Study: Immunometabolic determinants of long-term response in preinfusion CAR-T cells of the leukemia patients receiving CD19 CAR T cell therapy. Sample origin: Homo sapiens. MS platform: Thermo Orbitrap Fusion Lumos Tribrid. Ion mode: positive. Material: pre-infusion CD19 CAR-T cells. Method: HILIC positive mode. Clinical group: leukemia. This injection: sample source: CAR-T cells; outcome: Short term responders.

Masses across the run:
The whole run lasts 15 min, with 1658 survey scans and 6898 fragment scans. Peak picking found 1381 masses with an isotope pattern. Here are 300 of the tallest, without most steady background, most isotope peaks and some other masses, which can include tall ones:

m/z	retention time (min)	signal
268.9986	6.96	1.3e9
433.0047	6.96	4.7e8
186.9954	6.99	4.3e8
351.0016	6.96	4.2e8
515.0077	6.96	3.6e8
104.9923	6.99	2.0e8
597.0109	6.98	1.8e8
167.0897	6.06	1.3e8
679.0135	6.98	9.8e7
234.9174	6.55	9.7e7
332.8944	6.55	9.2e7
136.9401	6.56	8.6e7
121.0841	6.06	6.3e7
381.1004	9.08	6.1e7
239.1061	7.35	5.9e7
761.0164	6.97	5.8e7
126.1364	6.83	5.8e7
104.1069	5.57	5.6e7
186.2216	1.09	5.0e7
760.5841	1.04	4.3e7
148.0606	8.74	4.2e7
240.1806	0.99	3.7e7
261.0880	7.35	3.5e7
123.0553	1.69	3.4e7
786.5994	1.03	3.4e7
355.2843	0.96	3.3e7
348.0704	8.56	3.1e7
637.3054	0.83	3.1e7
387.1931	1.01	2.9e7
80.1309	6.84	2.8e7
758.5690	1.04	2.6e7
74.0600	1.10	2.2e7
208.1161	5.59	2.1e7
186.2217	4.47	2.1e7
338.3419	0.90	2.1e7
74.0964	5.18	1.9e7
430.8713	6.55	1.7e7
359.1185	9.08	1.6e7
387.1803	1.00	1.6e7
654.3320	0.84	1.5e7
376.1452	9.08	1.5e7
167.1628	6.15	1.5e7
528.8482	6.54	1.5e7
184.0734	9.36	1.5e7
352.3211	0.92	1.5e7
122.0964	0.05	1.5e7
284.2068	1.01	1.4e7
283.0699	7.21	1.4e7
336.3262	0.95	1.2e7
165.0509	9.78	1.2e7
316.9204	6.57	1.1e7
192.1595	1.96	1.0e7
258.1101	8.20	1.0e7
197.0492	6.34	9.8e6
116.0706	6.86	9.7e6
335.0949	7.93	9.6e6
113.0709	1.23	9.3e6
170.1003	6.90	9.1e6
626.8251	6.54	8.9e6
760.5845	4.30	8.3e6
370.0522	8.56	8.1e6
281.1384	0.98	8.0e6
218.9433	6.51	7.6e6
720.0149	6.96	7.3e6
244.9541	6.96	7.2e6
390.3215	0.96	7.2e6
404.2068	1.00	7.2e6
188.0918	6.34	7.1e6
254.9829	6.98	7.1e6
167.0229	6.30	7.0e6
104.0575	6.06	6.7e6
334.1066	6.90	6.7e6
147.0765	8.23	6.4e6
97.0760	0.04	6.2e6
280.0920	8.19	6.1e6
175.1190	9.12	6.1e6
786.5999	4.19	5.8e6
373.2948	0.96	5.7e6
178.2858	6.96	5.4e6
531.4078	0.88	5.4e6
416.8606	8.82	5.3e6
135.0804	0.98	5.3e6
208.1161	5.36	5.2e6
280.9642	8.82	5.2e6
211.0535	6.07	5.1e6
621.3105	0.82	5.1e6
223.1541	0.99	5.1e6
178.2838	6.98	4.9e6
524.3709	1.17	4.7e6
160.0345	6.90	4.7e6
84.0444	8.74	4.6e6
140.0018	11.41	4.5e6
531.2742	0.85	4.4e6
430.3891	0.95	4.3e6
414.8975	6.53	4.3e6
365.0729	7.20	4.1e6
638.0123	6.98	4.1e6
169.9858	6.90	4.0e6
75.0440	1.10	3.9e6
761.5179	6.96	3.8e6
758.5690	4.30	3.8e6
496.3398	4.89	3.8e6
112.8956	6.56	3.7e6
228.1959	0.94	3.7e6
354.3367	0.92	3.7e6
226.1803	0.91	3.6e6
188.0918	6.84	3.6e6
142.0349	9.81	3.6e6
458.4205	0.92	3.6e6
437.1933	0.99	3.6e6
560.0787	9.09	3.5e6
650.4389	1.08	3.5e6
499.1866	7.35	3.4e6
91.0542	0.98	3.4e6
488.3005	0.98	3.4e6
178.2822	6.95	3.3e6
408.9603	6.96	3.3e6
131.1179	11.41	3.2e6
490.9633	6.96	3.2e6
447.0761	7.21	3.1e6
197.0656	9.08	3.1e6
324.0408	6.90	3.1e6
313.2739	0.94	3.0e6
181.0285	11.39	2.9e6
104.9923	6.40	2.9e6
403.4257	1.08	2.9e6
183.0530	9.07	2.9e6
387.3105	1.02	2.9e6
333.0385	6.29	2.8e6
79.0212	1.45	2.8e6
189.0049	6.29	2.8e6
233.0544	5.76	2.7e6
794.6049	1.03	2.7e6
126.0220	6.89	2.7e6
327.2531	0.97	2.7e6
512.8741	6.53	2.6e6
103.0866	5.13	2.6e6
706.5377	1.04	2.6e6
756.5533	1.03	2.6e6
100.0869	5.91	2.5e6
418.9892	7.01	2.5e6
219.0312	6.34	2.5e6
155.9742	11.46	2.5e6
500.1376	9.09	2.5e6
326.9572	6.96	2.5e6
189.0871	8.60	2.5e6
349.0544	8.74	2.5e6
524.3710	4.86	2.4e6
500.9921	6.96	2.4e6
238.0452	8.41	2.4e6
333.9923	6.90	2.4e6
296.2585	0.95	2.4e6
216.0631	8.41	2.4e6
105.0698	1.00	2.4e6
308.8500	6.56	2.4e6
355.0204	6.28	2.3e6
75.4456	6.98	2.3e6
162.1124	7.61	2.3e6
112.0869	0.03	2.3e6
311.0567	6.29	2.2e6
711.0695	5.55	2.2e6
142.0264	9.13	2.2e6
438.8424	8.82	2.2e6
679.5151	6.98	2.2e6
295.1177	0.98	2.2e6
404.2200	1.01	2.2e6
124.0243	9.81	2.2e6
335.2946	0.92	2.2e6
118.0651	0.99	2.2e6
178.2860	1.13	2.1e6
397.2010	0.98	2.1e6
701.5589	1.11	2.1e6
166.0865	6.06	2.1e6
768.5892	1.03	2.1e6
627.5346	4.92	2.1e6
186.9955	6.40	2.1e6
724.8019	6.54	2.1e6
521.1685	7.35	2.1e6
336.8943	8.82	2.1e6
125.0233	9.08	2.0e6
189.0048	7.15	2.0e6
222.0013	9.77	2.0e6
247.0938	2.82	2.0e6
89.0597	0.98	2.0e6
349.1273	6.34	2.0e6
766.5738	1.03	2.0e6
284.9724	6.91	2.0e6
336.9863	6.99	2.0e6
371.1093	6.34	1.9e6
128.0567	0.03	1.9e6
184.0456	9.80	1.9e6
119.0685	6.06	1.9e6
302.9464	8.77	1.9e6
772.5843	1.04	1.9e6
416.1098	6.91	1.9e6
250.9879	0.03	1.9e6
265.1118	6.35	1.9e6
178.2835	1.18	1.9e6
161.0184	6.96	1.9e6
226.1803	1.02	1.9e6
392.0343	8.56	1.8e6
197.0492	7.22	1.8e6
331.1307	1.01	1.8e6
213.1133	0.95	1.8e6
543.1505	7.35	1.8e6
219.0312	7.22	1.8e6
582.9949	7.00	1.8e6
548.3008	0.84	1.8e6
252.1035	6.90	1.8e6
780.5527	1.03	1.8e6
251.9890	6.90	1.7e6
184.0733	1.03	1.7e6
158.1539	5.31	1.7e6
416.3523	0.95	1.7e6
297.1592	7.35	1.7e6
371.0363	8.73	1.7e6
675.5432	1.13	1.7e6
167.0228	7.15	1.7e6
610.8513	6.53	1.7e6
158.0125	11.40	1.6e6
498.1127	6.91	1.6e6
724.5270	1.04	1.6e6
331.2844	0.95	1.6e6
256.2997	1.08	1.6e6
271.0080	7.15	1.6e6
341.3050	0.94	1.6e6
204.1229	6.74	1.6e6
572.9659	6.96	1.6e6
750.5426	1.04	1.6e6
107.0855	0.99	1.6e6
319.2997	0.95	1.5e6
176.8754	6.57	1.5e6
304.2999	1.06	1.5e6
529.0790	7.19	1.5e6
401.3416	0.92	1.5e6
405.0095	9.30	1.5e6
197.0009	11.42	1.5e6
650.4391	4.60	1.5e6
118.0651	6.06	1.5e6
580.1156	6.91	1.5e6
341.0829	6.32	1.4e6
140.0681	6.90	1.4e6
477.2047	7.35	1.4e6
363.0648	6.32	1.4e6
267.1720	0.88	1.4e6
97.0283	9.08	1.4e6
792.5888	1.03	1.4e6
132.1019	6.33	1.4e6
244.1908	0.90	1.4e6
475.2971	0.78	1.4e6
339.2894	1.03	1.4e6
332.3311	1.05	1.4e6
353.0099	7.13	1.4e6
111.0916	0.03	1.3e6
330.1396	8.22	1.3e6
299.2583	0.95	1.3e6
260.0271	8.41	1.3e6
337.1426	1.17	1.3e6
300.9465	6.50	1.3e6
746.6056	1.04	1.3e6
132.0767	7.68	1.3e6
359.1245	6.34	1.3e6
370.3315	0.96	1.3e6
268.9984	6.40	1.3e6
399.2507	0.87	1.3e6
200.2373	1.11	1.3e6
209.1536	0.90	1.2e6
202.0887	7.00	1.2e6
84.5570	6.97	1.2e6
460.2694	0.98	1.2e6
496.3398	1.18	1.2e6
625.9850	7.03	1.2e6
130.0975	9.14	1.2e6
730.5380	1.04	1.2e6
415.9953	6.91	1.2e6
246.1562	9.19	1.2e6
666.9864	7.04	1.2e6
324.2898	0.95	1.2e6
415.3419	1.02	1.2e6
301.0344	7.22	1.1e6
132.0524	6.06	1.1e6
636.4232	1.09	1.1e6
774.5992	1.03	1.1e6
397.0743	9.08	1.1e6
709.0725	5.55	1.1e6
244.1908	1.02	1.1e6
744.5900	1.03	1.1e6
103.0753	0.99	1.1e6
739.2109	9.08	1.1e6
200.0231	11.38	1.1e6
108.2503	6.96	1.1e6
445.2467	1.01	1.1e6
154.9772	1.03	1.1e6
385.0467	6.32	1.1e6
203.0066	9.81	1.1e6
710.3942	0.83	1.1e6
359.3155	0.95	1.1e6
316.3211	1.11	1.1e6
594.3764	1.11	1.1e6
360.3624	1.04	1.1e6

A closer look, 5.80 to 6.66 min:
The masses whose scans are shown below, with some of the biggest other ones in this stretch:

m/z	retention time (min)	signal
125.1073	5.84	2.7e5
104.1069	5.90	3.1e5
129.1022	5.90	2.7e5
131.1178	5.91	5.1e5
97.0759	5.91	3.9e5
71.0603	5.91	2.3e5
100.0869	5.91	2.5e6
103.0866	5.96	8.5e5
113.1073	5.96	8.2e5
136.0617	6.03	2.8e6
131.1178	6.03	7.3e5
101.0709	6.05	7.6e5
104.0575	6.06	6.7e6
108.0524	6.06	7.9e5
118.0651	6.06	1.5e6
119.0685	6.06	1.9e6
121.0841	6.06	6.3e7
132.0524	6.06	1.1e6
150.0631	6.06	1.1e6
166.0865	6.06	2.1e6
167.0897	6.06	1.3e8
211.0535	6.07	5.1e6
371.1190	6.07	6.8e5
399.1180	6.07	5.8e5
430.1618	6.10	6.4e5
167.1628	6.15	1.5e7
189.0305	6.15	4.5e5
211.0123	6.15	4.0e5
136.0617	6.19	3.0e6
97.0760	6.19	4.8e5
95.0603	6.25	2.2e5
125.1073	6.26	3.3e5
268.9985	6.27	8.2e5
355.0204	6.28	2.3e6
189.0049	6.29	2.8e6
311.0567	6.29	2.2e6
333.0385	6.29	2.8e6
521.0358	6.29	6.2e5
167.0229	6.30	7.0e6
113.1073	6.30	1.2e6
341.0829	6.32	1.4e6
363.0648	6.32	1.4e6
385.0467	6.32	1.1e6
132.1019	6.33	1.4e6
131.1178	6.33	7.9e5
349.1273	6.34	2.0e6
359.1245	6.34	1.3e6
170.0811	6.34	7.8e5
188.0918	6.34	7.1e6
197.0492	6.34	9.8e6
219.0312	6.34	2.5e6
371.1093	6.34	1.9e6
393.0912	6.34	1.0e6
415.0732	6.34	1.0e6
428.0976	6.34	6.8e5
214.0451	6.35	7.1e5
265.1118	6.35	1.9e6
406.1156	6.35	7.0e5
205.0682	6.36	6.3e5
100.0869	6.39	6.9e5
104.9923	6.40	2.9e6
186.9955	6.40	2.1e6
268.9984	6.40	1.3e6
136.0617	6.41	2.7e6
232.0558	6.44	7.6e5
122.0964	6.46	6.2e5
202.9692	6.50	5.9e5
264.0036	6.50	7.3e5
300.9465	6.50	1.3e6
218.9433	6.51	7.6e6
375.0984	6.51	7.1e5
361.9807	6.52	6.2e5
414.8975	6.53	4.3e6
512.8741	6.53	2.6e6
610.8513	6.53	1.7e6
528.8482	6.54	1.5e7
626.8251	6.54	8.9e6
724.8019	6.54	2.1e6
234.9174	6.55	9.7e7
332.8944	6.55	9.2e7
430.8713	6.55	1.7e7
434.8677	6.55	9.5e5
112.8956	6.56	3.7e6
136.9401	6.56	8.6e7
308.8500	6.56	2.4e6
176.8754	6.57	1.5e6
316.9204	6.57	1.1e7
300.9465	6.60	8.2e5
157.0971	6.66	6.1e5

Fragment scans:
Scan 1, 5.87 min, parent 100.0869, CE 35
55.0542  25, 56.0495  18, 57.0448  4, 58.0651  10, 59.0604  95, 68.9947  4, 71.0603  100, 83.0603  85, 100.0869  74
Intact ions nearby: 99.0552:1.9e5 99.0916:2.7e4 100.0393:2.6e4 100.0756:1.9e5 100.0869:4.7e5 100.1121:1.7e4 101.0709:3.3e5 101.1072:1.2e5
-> Ion formula C4H10N3+; adduct and structure open. (p = 1.00).
Peaks:
56.0495 C3H6N+ loss of CH4N2
58.0651 C3H8N+ loss of CH2N2
59.0604 C2H7N2+ loss of C2H3N
71.0603 C3H7N2+ loss of CH3N
83.0603 C4H7N2+ loss of NH3
100.0869 precursor

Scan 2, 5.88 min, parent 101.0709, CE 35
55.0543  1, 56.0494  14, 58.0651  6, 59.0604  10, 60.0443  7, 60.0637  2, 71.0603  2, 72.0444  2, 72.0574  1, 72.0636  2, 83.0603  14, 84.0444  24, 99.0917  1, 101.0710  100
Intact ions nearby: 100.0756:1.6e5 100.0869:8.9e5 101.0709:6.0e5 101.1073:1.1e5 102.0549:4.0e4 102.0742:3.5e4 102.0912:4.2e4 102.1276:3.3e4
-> Ion formula C4H9N2O+; adduct and structure open. (p = 1.00).
Peaks:
56.0494 C3H6N+ loss of CH3NO
58.0651 C3H8N+ loss of HNCO
59.0604 C2H7N2+ loss of C2H2O
60.0443 C2H6NO+ loss of C2H3N
71.0603 C3H7N2+ loss of CH2O
72.0444 C3H6NO+ loss of CH3N
83.0603 C4H7N2+ loss of H2O
84.0444 C4H6NO+ loss of NH3
101.0710 precursor

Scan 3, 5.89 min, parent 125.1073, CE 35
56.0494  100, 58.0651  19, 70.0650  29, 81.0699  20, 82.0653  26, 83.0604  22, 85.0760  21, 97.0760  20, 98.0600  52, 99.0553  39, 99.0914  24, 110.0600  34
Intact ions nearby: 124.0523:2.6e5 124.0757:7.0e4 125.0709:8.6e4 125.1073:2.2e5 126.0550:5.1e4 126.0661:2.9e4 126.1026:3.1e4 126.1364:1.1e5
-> Ion formula C7H13N2+; adduct and structure open. (p = 0.99).
Peaks:
56.0494 C3H6N+ loss of C4H7N
58.0651 C3H8N+ loss of C4H5N
70.0650 C4H8N+ loss of C3H5N
81.0699 C6H9+ loss of CH4N2
82.0653 C5H8N+ loss of C2H5N
83.0604 C4H7N2+ loss of C3H6
85.0760 C4H9N2+ loss of C3H4
97.0760 C5H9N2+ loss of C2H4
99.0914 C5H11N2+ loss of C2H2

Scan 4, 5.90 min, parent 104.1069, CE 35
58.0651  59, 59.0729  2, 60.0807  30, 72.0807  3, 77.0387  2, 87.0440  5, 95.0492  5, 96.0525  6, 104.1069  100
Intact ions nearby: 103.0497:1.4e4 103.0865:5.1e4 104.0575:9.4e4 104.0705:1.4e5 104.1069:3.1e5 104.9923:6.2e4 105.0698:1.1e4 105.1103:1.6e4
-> Choline, C[N+](C)(C)CCO; C5H14NO, [M]+. No standard was run. (p = 0.90). Likely class: Organonitrogen compounds.
Candidates for C5H14NO [M]+, with the chance of each:
Choline, C[N+](C)(C)CCO: 90%
other: 10%
Peaks:
58.0651 C3H8N+ dimethyliminium
60.0807 C3H10N+ protonated trimethylamine
72.0807 C4H10N+ loss of CH4O
104.1069 precursor

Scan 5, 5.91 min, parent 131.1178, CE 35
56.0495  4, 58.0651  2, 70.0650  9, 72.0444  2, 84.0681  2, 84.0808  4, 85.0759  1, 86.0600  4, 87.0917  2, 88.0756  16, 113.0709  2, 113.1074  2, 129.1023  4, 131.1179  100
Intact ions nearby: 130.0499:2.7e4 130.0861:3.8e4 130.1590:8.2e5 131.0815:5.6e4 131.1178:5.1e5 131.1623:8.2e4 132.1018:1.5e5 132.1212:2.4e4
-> Tentative: 1-Piperazineethanol (C6H14N2O, [M+H]+), OCCN1CCNCC1, or a close isomer.
Peaks:
56.0495 C3H6N+ loss of C3H9NO
58.0651 C3H8N+ loss of C3H7NO
70.0650 C4H8N+ loss of C2H7NO
84.0808 C5H10N+ loss of CH5NO
88.0756 C4H10NO+ loss of C2H5N
113.1074 C6H13N2+ loss of H2O
131.1179 precursor

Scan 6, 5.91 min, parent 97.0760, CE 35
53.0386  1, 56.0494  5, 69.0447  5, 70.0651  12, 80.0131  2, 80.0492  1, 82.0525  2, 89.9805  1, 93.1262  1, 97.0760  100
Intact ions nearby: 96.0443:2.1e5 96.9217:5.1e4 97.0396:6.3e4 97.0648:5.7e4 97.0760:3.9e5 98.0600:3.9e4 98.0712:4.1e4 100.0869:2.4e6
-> Ion formula C5H9N2+; adduct and structure open. (p = 1.00).
Peaks:
53.0386 C4H5+ loss of CH4N2
56.0494 C3H6N+ loss of C2H3N
69.0447 C3H5N2+ loss of C2H4
70.0651 C4H8N+ loss of HCN
80.0492 C5H6N+ loss of NH3
97.0760 precursor

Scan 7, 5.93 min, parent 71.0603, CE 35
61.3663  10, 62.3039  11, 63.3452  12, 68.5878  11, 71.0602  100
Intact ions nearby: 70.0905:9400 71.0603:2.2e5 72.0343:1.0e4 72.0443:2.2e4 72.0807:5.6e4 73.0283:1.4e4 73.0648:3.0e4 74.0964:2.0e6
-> Ion formula C3H7N2+; adduct and structure open. Possibly formed in the source.

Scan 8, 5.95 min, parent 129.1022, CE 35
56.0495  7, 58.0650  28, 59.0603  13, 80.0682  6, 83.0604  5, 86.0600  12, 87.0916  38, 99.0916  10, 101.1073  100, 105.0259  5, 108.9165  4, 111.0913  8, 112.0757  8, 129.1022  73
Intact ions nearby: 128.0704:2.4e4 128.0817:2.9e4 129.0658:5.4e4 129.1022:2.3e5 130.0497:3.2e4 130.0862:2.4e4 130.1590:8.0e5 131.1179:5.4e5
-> C6H13N2O+; most likely C6H12N2O as [M+H]+. No structure assigned. (p = 0.96).
Candidates for C6H12N2O [M+H]+, with the chance of each:
4-methylpiperazine-1-carbaldehyde, CN1CCN(C=O)CC1: 35%
1-Acetylpiperazine, CC(=O)N1CCNCC1: 4%
other: 61%
Peaks:
56.0495 C3H6N+ loss of C3H7NO
58.0650 C3H8N+ loss of C3H5NO
59.0603 C2H7N2+ loss of C4H6O
83.0604 C4H7N2+ loss of C2H6O
86.0600 C4H8NO+ loss of C2H5N
87.0916 C4H11N2+ loss of C2H2O
99.0916 C5H11N2+ loss of CH2O
101.1073 C5H13N2+ loss of CO
111.0913 C6H11N2+ loss of H2O
112.0757 C6H10NO+ loss of NH3
129.1022 precursor

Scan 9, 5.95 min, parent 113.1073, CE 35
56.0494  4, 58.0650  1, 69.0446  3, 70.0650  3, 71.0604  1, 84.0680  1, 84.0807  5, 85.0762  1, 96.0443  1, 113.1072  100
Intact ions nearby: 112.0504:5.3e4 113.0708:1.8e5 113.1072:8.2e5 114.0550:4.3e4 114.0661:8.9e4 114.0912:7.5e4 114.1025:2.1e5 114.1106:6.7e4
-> Tentative: 1,4-Diazabicyclo[2.2.2]octane (C6H12N2, [M+H]+), C1CN2CCN1CC2, or a close isomer. Belongs to Diazinanes.
Peaks:
56.0494 C3H6N+ loss of C3H7N
58.0650 C3H8N+ loss of C3H5N
70.0650 C4H8N+ loss of C2H5N
84.0807 C5H10N+ loss of CH3N
113.1072 precursor

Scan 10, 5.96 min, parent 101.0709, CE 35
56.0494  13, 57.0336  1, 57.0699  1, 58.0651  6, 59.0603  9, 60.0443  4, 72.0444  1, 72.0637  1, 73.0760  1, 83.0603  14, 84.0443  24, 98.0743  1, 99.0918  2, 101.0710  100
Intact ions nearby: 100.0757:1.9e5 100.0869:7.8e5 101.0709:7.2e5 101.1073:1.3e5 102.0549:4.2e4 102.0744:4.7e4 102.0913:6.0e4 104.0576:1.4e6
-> C4H9N2O+; most likely C4H8N2O as [M+H]+. No structure assigned. (p = 0.92).
Peaks:
56.0494 C3H6N+ loss of CH3NO
57.0336 C3H5O+ loss of CH4N2
58.0651 C3H8N+ loss of HNCO
59.0603 C2H7N2+ loss of C2H2O
60.0443 C2H6NO+ loss of C2H3N
72.0444 C3H6NO+ loss of CH3N
83.0603 C4H7N2+ loss of H2O
84.0443 C4H6NO+ loss of NH3
101.0710 precursor

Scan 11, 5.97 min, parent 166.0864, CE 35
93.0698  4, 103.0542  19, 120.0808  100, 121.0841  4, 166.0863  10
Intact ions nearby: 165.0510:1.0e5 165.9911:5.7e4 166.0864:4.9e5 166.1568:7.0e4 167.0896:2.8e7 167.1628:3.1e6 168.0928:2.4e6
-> C9H11NO2, seen as [M+H]+. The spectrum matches Phenylalanine, NC(Cc1ccccc1)C(=O)O (MSI level 2). Class: Organic acids and derivatives / Carboxylic acids and derivatives.
Peaks:
93.0698 C7H9+ loss of C2H3NO2
103.0542 C8H7+ loss of CH5NO2
120.0808 C8H10N+ loss of CH2O2
166.0863 precursor

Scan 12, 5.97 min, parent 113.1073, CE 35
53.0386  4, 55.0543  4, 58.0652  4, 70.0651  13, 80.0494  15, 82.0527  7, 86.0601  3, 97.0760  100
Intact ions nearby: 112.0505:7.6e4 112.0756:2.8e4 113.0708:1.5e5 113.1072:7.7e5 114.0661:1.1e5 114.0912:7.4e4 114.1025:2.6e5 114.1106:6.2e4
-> Ion formula C6H13N2+; adduct and structure open. (p = 1.00).
Peaks:
53.0386 C4H5+ loss of C2H8N2
55.0543 C4H7+ loss of C2H6N2
58.0652 C3H8N+ loss of C3H5N
70.0651 C4H8N+ loss of C2H5N
97.0760 C5H9N2+ loss of CH4

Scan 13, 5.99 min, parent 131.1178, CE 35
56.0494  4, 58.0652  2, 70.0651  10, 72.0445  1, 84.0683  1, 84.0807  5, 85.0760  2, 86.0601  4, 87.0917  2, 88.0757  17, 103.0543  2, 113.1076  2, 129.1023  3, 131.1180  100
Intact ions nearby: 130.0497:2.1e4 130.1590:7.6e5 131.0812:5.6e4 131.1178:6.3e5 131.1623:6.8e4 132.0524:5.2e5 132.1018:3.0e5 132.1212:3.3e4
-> Formula C6H14N2O, ion [M+H]+. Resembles 1-Piperazineethanol (C1CN(CCO)CCN1) but not peak for peak; possibly an isomer.
Peaks:
56.0494 C3H6N+ loss of C3H9NO
58.0652 C3H8N+ loss of C3H7NO
70.0651 C4H8N+ loss of C2H7NO
84.0807 C5H10N+ loss of CH5NO
88.0757 C4H10NO+ loss of C2H5N
113.1076 C6H13N2+ loss of H2O
131.1180 precursor

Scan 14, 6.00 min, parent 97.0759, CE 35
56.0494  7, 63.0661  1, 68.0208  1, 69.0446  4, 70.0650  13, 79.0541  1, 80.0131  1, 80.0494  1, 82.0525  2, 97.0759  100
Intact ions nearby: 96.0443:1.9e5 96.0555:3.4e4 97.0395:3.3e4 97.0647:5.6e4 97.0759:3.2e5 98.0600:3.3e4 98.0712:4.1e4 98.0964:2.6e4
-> Ion formula C5H9N2+; adduct and structure open. (p = 1.00).
Peaks:
56.0494 C3H6N+ loss of C2H3N
69.0446 C3H5N2+ loss of C2H4
70.0650 C4H8N+ loss of HCN
80.0494 C5H6N+ loss of NH3
97.0759 precursor

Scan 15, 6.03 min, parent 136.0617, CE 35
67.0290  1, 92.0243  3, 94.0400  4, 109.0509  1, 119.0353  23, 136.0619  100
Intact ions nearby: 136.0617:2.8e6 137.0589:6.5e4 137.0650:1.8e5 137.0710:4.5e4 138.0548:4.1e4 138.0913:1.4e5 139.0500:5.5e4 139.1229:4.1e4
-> Level 2: Adenine | C5H5N5 | [M+H]+ | Nc1ncnc2[nH]cnc12 A positional isomer or stereoisomer could give the same spectrum.
Peaks:
67.0290 C3H3N2+ loss of C2H3N3
92.0243 C4H2N3+ loss of CH4N2
94.0400 C4H4N3+ loss of CH2N2
109.0509 C4H5N4+ loss of HCN
119.0353 C5H3N4+ loss of NH3
136.0619 precursor

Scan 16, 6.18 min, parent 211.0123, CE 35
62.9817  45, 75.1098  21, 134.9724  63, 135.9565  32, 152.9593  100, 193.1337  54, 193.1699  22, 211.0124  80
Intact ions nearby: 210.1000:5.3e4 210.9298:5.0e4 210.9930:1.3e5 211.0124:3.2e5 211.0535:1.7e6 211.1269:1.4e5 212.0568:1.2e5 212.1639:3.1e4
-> Reads as inorganic or metal-containing ion. (p = 0.80) The spectrum may be mixed.

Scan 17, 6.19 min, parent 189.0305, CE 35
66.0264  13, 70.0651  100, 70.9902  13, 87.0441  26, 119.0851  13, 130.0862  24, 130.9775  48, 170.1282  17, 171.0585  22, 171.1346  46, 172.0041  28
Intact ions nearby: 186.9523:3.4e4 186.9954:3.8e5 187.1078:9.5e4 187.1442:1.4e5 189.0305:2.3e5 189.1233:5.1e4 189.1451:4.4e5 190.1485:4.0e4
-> Small ions: 87.0441 C4H7O2+. The spectrum may be mixed.

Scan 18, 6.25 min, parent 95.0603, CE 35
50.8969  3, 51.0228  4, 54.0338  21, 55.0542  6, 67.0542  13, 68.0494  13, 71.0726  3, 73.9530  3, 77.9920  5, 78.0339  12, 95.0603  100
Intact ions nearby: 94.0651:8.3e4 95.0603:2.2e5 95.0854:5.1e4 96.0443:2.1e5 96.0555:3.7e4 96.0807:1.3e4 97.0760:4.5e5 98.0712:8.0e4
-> Ion formula C5H7N2+; adduct and structure open. Possibly formed in the source. (p = 1.00).
Peaks:
51.0228 C4H3+ loss of CH4N2
54.0338 C3H4N+ loss of C2H3N
55.0542 C4H7+ loss of CN2
68.0494 C4H6N+ loss of HCN
78.0339 C5H4N+ loss of NH3
95.0603 precursor

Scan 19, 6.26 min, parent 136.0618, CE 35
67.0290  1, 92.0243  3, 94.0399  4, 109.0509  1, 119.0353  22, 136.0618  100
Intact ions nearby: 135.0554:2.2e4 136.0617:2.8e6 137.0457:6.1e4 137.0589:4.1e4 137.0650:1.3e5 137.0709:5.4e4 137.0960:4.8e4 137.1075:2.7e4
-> C5H5N5, seen as [M+H]+. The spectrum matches Adenine, Nc1ncnc2[nH]cnc12 (MSI level 2). Belongs to Organoheterocyclic compounds / Imidazopyrimidines.
Peaks:
67.0290 C3H3N2+ loss of C2H3N3
92.0243 C4H2N3+ loss of CH4N2
94.0399 C4H4N3+ loss of CH2N2
109.0509 C4H5N4+ loss of HCN
119.0353 C5H3N4+ loss of NH3
136.0618 precursor

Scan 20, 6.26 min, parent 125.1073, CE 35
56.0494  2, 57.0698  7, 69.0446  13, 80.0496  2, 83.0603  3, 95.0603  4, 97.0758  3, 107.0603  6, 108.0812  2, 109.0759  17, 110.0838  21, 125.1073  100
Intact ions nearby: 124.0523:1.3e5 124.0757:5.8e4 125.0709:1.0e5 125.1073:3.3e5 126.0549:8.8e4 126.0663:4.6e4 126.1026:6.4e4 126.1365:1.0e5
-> Ion formula C7H13N2+; adduct and structure open. (p = 1.00).
Peaks:
56.0494 C3H6N+ loss of C4H7N
57.0698 C4H9+ loss of C3H4N2
69.0446 C3H5N2+ loss of C4H8
80.0496 C5H6N+ loss of C2H7N
83.0603 C4H7N2+ loss of C3H6
95.0603 C5H7N2+ loss of C2H6
97.0758 C5H9N2+ loss of C2H4
108.0812 C7H10N+ loss of NH3
109.0759 C6H9N2+ loss of CH4
125.1073 precursor

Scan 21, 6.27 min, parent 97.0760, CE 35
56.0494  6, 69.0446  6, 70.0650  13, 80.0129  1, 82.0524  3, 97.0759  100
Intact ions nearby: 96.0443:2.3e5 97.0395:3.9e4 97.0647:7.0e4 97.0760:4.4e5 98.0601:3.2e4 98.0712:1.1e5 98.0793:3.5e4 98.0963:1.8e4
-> Ion formula C5H9N2+; adduct and structure open. (p = 1.00).
Peaks:
56.0494 C3H6N+ loss of C2H3N
69.0446 C3H5N2+ loss of C2H4
70.0650 C4H8N+ loss of HCN
97.0759 precursor

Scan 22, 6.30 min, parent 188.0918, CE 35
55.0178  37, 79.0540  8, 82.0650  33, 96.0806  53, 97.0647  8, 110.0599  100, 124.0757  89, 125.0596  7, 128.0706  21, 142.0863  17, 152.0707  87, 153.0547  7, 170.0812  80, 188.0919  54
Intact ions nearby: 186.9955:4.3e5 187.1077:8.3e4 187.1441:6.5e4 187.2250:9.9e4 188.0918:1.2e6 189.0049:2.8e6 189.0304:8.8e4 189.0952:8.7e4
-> C8H14NO4+; most likely C8H13NO4 as [M+H]+. No structure assigned. (p = 0.73).
Candidates for C8H13NO4 [M+H]+, with the chance of each:
N=C(CCCC(=O)O)CCC(=O)O (in silico): 11%
other: 89%
Peaks:
55.0178 C3H3O+
79.0540 C6H7+
82.0650 C5H8N+
96.0806 C6H10N+ loss of C2H4O4
97.0647 C6H9O+ loss of C2H5NO3
110.0599 C6H8NO+ loss of C2H6O3
124.0757 C7H10NO+ loss of CH2O2 + H2O
125.0596 C7H9O2+ loss of CH5NO2
128.0706 C6H10NO2+ loss of C2H4O2
142.0863 C7H12NO2+ loss of CH2O2
152.0707 C8H10NO2+ loss of 2 H2O
153.0547 C8H9O3+ loss of H2O + NH3
170.0812 C8H12NO3+ loss of H2O
188.0919 precursor

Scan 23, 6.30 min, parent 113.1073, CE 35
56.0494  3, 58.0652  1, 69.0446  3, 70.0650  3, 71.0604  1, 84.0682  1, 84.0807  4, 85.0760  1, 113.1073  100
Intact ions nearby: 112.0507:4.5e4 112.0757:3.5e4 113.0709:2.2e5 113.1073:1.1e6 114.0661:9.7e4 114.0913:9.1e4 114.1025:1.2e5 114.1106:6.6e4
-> Level 2: 1,4-Diazabicyclo[2.2.2]octane | C6H12N2 | [M+H]+ | C1CN2CCN1CC2.
Peaks:
56.0494 C3H6N+ loss of C3H7N
58.0652 C3H8N+ loss of C3H5N
70.0650 C4H8N+ loss of C2H5N
84.0807 C5H10N+ loss of CH3N
113.1073 precursor

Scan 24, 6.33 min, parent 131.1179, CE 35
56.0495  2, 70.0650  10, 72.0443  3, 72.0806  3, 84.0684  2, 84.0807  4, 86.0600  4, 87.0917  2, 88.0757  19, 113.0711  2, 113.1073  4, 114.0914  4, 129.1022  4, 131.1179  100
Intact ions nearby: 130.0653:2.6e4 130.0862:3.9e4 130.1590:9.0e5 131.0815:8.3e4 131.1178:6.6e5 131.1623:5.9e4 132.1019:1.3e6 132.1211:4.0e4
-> Ion formula C6H15N2O+; adduct and structure open. (p = 1.00). Likely class: Diazinanes. Possibly formed in the source.
Peaks:
56.0495 C3H6N+ loss of C3H9NO
70.0650 C4H8N+ loss of C2H7NO
72.0443 C3H6NO+ loss of C3H9N
72.0806 C4H10N+ loss of C2H5NO
84.0807 C5H10N+ loss of CH5NO
86.0600 C4H8NO+ loss of C2H7N
87.0917 C4H11N2+ loss of C2H4O
88.0757 C4H10NO+ loss of C2H5N
113.1073 C6H13N2+ loss of H2O
114.0914 C6H12NO+ loss of NH3
131.1179 precursor

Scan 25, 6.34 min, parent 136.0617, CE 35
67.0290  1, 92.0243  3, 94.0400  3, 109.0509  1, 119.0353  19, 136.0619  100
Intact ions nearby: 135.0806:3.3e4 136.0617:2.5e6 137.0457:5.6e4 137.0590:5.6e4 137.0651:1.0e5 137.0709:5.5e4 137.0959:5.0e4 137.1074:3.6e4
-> Level 2: Adenine | C5H5N5 | [M+H]+ | Nc1ncnc2[nH]cnc12 Regioisomers cannot be ruled out by MS2. (Organoheterocyclic compounds / Imidazopyrimidines).
Peaks:
67.0290 C3H3N2+ loss of C2H3N3
92.0243 C4H2N3+ loss of CH4N2
94.0400 C4H4N3+ loss of CH2N2
109.0509 C4H5N4+ loss of HCN
119.0353 C5H3N4+ loss of NH3
136.0619 precursor

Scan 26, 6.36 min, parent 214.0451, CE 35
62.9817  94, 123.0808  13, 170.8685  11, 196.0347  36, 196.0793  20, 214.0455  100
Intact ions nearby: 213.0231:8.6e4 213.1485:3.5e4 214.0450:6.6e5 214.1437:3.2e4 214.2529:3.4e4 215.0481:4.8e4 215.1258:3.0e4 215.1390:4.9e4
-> Losses from the precursor: H2O to 196.0347.

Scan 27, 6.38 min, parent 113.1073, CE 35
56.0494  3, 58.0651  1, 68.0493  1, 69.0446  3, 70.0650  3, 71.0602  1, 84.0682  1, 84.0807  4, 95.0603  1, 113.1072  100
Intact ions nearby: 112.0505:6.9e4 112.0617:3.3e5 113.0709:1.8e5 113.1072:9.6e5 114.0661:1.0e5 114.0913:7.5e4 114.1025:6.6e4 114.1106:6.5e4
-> C6H12N2, [M+H]+: 1,4-Diazabicyclo[2.2.2]octane or an isomer (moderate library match). C1CN2CCN1CC2. Belongs to Organoheterocyclic compounds / Diazinanes.
Peaks:
56.0494 C3H6N+ loss of C3H7N
58.0651 C3H8N+ loss of C3H5N
70.0650 C4H8N+ loss of C2H5N
84.0807 C5H10N+ loss of CH3N
113.1072 precursor

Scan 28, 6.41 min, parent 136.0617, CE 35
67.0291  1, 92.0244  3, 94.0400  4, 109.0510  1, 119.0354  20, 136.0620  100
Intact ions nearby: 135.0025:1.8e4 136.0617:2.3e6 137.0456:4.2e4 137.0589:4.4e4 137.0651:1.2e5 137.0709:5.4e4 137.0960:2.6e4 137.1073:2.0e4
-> [M+H]+, C5H5N5, Nc1ncnc2[nH]cnc12, Adenine [level 2] Isomers are not excluded.
Peaks:
67.0291 C3H3N2+ loss of C2H3N3
92.0244 C4H2N3+ loss of CH4N2
94.0400 C4H4N3+ loss of CH2N2
109.0510 C4H5N4+ loss of HCN
119.0354 C5H3N4+ loss of NH3
136.0620 precursor

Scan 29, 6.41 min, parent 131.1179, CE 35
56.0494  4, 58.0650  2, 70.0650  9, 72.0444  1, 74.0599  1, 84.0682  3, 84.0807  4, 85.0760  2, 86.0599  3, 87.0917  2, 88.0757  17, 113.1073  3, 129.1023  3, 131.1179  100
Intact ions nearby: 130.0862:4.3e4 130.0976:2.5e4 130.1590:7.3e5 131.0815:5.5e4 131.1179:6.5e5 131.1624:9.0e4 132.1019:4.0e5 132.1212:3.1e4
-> [M+H]+ of C6H14N2O. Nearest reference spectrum 1-Piperazineethanol, OCCN1CCNCC1; the fit is partial, so an isomer is as likely.
Peaks:
56.0494 C3H6N+ loss of C3H9NO
58.0650 C3H8N+ loss of C3H7NO
70.0650 C4H8N+ loss of C2H7NO
84.0807 C5H10N+ loss of CH5NO
88.0757 C4H10NO+ loss of C2H5N
113.1073 C6H13N2+ loss of H2O
131.1179 precursor

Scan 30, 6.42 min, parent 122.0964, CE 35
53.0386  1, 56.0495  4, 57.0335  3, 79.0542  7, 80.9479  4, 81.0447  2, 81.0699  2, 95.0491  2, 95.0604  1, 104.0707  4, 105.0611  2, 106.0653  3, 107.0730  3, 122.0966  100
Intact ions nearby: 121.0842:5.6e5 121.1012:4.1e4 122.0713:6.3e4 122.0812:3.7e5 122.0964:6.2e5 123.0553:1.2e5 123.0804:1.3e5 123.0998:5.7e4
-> Ion formula C8H12N+; adduct and structure open. (p = 0.96).
Peaks:
53.0386 C4H5+ loss of C4H7N
56.0495 C3H6N+ loss of C5H6
79.0542 C6H7+ loss of C2H5N
81.0699 C6H9+ loss of C2H3N
106.0653 C7H8N+ loss of CH4
107.0730 C7H9N+•
122.0966 precursor

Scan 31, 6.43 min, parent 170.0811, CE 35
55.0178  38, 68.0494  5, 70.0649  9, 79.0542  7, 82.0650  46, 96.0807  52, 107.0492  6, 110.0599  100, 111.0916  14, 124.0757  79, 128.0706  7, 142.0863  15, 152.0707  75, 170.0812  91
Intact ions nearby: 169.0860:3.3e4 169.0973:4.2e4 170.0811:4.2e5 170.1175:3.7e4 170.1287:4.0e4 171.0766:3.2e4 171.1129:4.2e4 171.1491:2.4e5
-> Appears at about the same time as scan 22, and the two masses fit one molecule, C8H13NO4, as [M+H]+ there and [M+H-H2O]+ here. That would make the ion C8H12NO3+.
Peaks:
55.0178 C3H3O+
68.0494 C4H6N+
70.0649 C4H8N+
79.0542 C6H7+ loss of C2H5NO3
82.0650 C5H8N+ loss of C3H4O3
96.0807 C6H10N+ loss of C2H2O3
107.0492 C7H7O+ loss of CH5NO2
110.0599 C6H8NO+ loss of C2H4O2
124.0757 C7H10NO+ loss of CH2O2
128.0706 C6H10NO2+ loss of C2H2O
142.0863 C7H12NO2+ loss of CO
152.0707 C8H10NO2+ loss of H2O
170.0812 precursor

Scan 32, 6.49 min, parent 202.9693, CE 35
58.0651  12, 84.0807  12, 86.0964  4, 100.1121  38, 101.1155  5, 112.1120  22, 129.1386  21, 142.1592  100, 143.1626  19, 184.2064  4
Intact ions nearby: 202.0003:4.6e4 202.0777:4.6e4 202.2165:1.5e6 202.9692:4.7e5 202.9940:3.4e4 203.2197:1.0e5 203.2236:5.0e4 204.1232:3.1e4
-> Not annotated.

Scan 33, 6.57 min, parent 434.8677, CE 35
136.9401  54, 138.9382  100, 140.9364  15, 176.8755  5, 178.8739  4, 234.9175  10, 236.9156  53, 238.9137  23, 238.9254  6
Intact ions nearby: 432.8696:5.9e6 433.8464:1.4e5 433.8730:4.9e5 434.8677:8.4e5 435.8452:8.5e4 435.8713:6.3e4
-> Reads as inorganic or metal-containing ion. (p = 0.80)

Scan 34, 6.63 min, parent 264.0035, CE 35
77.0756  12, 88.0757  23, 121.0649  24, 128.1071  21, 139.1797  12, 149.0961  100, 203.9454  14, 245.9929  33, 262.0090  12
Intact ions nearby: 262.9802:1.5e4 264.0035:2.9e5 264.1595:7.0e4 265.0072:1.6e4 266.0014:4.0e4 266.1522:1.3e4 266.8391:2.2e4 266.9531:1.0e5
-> Losses from the precursor: H2O to 245.9929.

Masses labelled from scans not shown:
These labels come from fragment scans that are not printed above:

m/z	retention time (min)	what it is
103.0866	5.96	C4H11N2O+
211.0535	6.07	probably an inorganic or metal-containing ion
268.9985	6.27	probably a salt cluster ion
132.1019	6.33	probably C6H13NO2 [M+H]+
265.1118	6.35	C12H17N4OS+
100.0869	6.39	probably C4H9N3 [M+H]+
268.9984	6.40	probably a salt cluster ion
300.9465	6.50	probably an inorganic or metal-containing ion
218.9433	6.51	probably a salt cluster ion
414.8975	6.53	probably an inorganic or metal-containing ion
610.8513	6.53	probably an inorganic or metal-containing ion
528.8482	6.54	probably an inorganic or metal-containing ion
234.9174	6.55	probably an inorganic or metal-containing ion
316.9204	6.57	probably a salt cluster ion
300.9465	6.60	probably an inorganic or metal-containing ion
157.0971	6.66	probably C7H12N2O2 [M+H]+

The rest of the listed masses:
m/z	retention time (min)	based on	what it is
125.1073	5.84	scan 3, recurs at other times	C7H13N2+ (perhaps background, or a peak's tail)
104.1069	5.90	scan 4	Choline, C5H14NO [M]+
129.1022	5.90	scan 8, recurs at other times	probably C6H12N2O [M+H]+ (perhaps background, or a peak's tail)
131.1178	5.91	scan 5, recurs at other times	tentatively 1-Piperazineethanol or an isomer, C6H14N2O [M+H]+, usually a lab contaminant (perhaps background, or a peak's tail)
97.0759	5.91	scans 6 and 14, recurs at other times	C5H9N2+ (perhaps background, or a peak's tail)
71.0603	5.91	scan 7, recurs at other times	probably C3H7N2+ (perhaps background, or a peak's tail)
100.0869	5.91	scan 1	C4H10N3+
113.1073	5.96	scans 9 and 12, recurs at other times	tentatively 1,4-Diazabicyclo[2.2.2]octane or an isomer, C6H12N2 [M+H]+, usually a lab contaminant (perhaps background, or a peak's tail)
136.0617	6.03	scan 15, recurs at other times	putatively Adenine, C5H5N5 [M+H]+ (perhaps background, or a peak's tail)
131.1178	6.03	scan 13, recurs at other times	tentatively 1-Piperazineethanol or an isomer, C6H14N2O [M+H]+, usually a lab contaminant (perhaps background, or a peak's tail)
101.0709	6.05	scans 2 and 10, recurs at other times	probably C4H8N2O [M+H]+ (perhaps background, or a peak's tail)
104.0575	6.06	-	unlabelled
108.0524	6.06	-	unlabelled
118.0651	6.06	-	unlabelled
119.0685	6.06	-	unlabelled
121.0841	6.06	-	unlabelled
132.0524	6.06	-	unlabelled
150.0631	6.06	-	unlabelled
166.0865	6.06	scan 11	putatively Phenylalanine, C9H11NO2 [M+H]+
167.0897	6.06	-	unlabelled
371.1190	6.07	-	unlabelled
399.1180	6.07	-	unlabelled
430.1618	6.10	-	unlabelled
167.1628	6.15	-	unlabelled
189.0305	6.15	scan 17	unlabelled
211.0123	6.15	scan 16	probably an inorganic or metal-containing ion
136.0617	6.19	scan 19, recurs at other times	putatively Adenine, C5H5N5 [M+H]+ (perhaps background, or a peak's tail)
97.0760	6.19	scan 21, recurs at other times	C5H9N2+ (perhaps background, or a peak's tail)
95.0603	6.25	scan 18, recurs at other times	C5H7N2+ (perhaps background, or a peak's tail)
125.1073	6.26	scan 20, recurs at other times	C7H13N2+ (perhaps background, or a peak's tail)
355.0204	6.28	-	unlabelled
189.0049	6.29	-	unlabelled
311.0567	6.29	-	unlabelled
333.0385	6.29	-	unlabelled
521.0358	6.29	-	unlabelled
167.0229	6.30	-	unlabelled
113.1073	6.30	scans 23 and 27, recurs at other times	putatively 1,4-Diazabicyclo[2.2.2]octane, C6H12N2 [M+H]+, usually a lab contaminant (perhaps background, or a peak's tail)
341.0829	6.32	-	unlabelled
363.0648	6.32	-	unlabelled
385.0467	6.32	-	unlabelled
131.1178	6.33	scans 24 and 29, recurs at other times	tentatively 1-Piperazineethanol or an isomer, C6H14N2O [M+H]+, usually a lab contaminant (perhaps background, or a peak's tail)
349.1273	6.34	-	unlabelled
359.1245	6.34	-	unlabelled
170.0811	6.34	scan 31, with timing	probably [M+H-H2O]+ of the molecule that gives 188.0918 (C8H13NO4)
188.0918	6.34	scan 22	probably C8H13NO4 [M+H]+
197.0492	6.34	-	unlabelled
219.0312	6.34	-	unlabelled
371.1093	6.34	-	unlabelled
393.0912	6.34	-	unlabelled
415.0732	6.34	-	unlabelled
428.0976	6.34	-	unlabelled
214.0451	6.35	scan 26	unlabelled
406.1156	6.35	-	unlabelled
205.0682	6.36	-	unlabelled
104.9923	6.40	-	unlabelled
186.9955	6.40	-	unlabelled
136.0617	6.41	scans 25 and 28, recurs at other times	putatively Adenine, C5H5N5 [M+H]+ (perhaps background, or a peak's tail)
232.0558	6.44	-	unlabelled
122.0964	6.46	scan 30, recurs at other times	C8H12N+ (perhaps background, or a peak's tail)
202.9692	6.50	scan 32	unlabelled
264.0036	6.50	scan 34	unlabelled
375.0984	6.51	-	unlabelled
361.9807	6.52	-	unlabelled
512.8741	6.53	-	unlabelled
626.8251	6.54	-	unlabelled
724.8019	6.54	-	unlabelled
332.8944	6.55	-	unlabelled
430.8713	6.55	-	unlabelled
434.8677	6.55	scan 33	probably an inorganic or metal-containing ion
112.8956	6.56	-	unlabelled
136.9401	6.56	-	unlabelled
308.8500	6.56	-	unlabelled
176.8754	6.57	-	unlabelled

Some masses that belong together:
- At 6.34 min, 2 masses probably come from one molecule, C8H13NO4: 188.0918 [M+H]+ and 170.0811 [M+H-H2O]+.